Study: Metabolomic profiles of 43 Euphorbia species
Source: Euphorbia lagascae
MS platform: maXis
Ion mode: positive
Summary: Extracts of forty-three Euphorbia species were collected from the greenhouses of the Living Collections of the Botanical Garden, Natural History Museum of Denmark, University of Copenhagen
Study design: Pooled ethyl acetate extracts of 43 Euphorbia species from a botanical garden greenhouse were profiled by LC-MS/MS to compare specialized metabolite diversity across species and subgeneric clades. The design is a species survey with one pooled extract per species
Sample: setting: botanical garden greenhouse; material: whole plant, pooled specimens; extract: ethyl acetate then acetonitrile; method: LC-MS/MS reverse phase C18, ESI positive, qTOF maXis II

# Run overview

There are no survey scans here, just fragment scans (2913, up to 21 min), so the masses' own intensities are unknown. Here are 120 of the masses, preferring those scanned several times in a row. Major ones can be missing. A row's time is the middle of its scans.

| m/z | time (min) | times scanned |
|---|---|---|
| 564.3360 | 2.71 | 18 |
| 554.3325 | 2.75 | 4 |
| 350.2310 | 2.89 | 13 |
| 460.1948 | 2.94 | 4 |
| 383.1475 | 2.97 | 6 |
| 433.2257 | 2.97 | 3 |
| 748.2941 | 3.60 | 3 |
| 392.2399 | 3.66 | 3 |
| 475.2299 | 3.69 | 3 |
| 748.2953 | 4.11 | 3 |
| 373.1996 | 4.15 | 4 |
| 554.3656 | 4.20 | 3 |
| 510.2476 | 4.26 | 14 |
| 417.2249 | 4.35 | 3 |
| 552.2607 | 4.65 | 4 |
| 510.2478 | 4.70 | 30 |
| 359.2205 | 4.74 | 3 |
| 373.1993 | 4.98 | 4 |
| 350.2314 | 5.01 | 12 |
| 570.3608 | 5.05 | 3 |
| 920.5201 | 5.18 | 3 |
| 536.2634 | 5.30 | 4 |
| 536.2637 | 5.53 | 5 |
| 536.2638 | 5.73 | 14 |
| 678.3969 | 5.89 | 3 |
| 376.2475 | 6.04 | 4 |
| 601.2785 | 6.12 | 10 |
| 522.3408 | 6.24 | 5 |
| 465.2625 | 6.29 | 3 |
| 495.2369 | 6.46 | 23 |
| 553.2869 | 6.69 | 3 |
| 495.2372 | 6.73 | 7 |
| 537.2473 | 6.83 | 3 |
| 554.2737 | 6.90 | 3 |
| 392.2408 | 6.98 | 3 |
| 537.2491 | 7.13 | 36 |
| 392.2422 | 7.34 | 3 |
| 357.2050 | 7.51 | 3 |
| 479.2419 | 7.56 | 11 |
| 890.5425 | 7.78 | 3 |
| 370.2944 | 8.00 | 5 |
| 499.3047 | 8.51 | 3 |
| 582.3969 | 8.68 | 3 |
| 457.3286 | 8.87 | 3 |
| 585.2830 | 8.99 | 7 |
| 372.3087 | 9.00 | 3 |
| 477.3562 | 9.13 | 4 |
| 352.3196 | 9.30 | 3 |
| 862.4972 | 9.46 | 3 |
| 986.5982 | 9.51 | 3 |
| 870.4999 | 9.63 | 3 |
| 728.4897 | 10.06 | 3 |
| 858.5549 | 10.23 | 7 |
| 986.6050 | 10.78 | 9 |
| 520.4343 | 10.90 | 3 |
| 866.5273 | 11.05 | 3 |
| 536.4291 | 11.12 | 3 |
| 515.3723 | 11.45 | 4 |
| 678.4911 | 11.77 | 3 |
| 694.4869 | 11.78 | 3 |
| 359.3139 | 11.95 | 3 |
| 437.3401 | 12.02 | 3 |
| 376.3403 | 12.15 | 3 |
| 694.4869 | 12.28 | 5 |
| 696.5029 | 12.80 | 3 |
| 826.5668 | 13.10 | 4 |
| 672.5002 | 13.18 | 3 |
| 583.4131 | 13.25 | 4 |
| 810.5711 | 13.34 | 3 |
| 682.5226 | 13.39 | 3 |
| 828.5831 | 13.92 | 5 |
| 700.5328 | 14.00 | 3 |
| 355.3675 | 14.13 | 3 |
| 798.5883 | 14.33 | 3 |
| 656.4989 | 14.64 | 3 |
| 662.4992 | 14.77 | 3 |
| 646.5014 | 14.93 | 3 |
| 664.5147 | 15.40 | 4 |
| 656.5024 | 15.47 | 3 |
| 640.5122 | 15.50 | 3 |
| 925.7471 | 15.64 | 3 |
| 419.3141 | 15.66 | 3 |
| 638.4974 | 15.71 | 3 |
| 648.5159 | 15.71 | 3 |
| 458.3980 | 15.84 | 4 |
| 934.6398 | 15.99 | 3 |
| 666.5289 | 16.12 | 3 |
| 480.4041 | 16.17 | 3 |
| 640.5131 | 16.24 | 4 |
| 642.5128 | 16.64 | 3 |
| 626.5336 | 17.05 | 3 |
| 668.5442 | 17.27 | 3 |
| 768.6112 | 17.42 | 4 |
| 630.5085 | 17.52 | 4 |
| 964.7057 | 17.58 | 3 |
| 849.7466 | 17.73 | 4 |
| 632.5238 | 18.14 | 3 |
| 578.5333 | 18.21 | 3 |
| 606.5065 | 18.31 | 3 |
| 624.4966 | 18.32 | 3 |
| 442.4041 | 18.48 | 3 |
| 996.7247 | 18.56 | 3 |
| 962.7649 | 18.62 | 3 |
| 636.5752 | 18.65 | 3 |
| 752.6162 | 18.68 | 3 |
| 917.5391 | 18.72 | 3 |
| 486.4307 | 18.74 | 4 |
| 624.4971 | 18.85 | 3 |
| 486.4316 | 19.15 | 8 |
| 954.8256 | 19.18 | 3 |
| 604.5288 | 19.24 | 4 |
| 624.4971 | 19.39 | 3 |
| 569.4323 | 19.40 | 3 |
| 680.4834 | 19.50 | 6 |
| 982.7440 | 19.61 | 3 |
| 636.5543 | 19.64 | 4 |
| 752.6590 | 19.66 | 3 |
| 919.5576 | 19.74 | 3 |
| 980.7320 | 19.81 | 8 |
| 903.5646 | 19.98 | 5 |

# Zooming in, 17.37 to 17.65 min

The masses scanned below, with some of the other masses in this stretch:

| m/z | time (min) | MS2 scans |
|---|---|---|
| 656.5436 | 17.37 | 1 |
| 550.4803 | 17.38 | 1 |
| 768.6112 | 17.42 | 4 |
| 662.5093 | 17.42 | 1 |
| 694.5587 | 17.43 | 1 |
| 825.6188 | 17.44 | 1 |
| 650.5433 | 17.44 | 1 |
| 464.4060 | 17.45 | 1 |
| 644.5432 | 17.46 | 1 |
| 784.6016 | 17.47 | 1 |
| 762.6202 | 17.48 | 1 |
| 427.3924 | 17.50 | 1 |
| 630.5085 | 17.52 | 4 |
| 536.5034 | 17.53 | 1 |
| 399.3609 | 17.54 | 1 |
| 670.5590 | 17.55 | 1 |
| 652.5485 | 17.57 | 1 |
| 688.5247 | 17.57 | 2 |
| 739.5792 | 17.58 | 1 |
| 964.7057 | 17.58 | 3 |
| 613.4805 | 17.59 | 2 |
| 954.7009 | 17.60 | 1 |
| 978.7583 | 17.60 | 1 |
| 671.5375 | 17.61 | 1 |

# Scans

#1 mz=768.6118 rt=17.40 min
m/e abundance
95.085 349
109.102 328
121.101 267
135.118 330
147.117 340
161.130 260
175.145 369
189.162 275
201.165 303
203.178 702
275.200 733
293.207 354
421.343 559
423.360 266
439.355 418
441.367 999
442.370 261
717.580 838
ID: Likely formula C48H78O6 ([M+NH4]+, ion C48H82NO6+). Confidence 0.73.

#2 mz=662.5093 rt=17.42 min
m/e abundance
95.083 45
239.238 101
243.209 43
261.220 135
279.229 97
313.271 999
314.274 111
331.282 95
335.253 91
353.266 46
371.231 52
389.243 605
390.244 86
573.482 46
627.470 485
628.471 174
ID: Mass differences fit H2O + NH3 to 627.470. Best ion formula, uncertain: C36H73NO7P+. Confidence 0.74.

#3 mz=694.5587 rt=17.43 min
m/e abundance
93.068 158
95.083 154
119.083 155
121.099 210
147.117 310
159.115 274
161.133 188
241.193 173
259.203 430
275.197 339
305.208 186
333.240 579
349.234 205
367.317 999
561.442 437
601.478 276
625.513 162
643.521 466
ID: By mass alone: 159.115 C12H15+.

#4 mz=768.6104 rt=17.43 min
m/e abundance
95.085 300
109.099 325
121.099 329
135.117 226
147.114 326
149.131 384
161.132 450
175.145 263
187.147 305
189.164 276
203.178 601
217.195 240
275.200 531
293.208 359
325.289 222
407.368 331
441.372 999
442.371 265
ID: Likely formula C48H78O6 ([M+NH4]+, ion C48H82NO6+). Confidence 0.86.

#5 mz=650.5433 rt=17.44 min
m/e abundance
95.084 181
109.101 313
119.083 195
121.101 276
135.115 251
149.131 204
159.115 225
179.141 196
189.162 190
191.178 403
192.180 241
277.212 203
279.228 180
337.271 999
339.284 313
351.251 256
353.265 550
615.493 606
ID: By mass alone: 109.101 C8H13+, 95.084 C7H11+.

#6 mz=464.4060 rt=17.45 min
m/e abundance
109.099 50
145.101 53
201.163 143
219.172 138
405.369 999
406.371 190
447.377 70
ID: Tentative formulas, best first: C29H54NO3+, score 0.43.

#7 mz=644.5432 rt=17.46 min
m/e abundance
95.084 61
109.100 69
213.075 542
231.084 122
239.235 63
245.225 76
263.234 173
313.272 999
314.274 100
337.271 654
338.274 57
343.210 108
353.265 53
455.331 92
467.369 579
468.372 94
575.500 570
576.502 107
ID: Best ion formula, uncertain: C37H74NO7+.

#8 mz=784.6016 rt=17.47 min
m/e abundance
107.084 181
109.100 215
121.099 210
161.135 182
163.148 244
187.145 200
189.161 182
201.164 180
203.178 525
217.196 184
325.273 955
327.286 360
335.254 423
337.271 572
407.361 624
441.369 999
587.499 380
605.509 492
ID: By mass alone: 109.100 C8H13+.

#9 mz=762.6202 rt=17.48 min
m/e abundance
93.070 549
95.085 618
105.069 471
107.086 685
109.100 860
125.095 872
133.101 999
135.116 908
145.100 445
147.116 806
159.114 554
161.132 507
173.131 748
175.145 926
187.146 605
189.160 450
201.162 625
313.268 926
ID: By mass alone: 173.131 C13H17+, 125.095 C8H13O+, 109.100 C8H13+, 95.085 C7H11+, 93.070 C7H9+.

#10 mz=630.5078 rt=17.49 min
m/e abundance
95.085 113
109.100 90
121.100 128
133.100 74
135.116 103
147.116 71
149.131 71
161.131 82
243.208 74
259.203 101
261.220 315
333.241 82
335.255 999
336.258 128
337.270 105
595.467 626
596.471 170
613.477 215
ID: [M+NH4]+ of DG 18:3_18:3, C39H64O5 (rule-based lipid annotation). Double-bond positions are not determined.

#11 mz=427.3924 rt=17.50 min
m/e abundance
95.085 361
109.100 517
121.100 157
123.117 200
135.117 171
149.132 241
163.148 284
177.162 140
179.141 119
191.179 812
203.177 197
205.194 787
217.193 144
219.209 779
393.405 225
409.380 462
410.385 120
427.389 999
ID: Mass differences fit H2O to 409.380. Likely formula C30H50O ([M+H]+, ion C30H51O+). Confidence 0.86. Class: Prenol lipids.

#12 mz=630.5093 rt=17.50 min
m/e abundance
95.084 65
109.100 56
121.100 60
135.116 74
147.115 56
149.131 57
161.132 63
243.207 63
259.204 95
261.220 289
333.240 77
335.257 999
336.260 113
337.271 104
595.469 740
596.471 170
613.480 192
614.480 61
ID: Fragments: 613.480 C39H65O5+, 595.469 C39H63O4+, 337.271 C21H37O3+, 335.257 C21H35O3+, 261.220 C18H29O+, 259.204 C18H27O+. [M+NH4]+ of DG 18:3_18:3, C39H64O5 (rule-based lipid annotation).

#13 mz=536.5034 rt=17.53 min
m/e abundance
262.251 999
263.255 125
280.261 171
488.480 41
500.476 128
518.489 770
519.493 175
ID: Likely formula C34H65NO3 ([M+H]+, ion C34H66NO3+). Confidence 0.99.

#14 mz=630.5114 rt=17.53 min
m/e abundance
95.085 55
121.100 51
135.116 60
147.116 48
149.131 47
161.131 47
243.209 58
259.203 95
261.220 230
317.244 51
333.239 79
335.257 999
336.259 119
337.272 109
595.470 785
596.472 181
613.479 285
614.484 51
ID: Assigned product ions: 595.470 C39H63O4+, 335.257 C21H35O3+, 261.220 C18H29O+. C39H64O5, [M+NH4]+: DG 18:3_18:3 or an isomer (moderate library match).

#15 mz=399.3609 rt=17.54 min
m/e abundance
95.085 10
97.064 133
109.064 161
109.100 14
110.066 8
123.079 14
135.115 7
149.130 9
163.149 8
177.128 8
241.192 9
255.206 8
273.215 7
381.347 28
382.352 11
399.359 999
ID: Mass differences fit H2O to 381.347. [M+H]+ of C28H46O; best candidate, uncertain: campest-4-en-3-one, CC(C)C(C)CCC(C)C1CCC2C3CCC4=CC(=O)CCC4(C)C3CCC12C. Confidence 0.67.
Chance of each structure for C28H46O [M+H]+:
campest-4-en-3-one, CC(C)C(C)CCC(C)C1CCC2C3CCC4=CC(=O)CCC4(C)C3CCC12C 67%
CCC(C)CCCC(C)C1CCC2C3CCC4=CC(=O)CCC4(C)C3CCC12C 3%
something else 30%

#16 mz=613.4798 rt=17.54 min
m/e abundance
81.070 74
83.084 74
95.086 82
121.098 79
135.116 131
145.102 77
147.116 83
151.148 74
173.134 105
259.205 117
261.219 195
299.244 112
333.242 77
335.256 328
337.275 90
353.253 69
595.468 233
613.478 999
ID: Elutes with scan 10, and the two masses fit one molecule, C39H64O5, as [M+NH4]+ there and [M+H]+ here. So this ion is probably C39H65O5+.

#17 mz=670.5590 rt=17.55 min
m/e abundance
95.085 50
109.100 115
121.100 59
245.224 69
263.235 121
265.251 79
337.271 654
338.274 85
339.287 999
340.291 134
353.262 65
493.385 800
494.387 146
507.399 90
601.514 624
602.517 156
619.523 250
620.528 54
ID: Likely formula C39H72O7 ([M+NH4]+, ion C39H76NO7+).

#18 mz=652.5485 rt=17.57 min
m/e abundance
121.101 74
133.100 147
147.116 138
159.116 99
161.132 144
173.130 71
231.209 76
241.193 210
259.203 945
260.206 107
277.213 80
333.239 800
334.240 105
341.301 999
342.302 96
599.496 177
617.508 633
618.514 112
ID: Best ion formula, uncertain: C39H74NO6+.

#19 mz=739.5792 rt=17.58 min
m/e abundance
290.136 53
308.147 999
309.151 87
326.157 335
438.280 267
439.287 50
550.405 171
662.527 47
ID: Tentative formulas, best first: C42H79N2O8+, score 0.32.

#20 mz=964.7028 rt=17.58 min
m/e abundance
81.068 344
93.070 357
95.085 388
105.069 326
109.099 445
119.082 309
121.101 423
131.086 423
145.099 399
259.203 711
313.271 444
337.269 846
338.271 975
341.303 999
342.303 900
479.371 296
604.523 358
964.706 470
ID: By mass alone: 145.099 C11H13+, 105.069 C8H9+, 95.085 C7H11+.

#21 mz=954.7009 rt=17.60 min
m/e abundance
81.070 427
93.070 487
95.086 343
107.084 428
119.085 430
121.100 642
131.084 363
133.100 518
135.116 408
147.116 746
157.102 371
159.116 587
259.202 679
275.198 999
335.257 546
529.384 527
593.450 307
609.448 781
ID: By mass alone: 159.116 C12H15+, 131.084 C10H11+, 119.085 C9H11+, 93.070 C7H9+, 81.070 C6H9+.

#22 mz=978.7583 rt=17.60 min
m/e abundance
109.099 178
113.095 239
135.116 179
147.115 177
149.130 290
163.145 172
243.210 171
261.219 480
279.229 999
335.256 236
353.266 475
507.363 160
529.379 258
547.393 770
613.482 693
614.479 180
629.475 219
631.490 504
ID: No confident match or formula.

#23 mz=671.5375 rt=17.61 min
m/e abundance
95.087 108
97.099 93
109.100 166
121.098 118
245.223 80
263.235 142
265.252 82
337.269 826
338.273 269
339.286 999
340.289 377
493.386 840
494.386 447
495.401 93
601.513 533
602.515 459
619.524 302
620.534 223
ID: By mass alone: 109.100 C8H13+.

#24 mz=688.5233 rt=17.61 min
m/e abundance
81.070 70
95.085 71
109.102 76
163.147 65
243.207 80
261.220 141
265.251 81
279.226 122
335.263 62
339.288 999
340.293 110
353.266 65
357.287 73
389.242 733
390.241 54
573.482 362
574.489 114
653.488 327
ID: By mass alone: 163.147 C12H19+, 95.085 C7H11+, 81.070 C6H9+.

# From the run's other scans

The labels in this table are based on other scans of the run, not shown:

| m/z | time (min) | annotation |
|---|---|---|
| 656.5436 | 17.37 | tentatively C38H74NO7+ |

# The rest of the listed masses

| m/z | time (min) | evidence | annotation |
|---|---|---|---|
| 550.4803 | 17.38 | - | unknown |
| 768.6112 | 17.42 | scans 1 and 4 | probably C48H78O6 [M+NH4]+ |
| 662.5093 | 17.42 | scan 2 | tentatively C36H73NO7P+ |
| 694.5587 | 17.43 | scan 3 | unknown |
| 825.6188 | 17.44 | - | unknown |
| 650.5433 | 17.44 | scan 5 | unknown |
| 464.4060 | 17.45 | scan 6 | unknown |
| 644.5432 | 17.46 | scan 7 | tentatively C37H74NO7+ |
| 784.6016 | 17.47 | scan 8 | unknown |
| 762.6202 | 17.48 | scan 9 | unknown |
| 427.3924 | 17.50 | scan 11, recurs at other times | probably C30H50O [M+H]+ (perhaps background, or a peak's tail) |
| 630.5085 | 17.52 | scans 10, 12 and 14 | DG 18:3_18:3, C39H64O5 [M+NH4]+ |
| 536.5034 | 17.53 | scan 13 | probably C34H65NO3 [M+H]+ |
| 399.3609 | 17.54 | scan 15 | tentatively campest-4-en-3-one, C28H46O [M+H]+ |
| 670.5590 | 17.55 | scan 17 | probably C39H72O7 [M+NH4]+ |
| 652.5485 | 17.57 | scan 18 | tentatively C39H74NO6+ |
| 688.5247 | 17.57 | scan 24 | unknown |
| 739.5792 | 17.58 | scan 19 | unknown |
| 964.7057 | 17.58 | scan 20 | unknown |
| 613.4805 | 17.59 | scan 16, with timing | probably [M+H]+ of the molecule that gives 630.5085 (DG 18:3_18:3) |
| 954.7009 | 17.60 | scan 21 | unknown |
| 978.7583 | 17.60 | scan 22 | unknown |
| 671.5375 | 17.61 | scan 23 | unknown |

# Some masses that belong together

- At 17.52 min, 2 masses probably come from one molecule, DG 18:3_18:3 (C39H64O5): 630.5085 [M+NH4]+ and 613.4805 [M+H]+.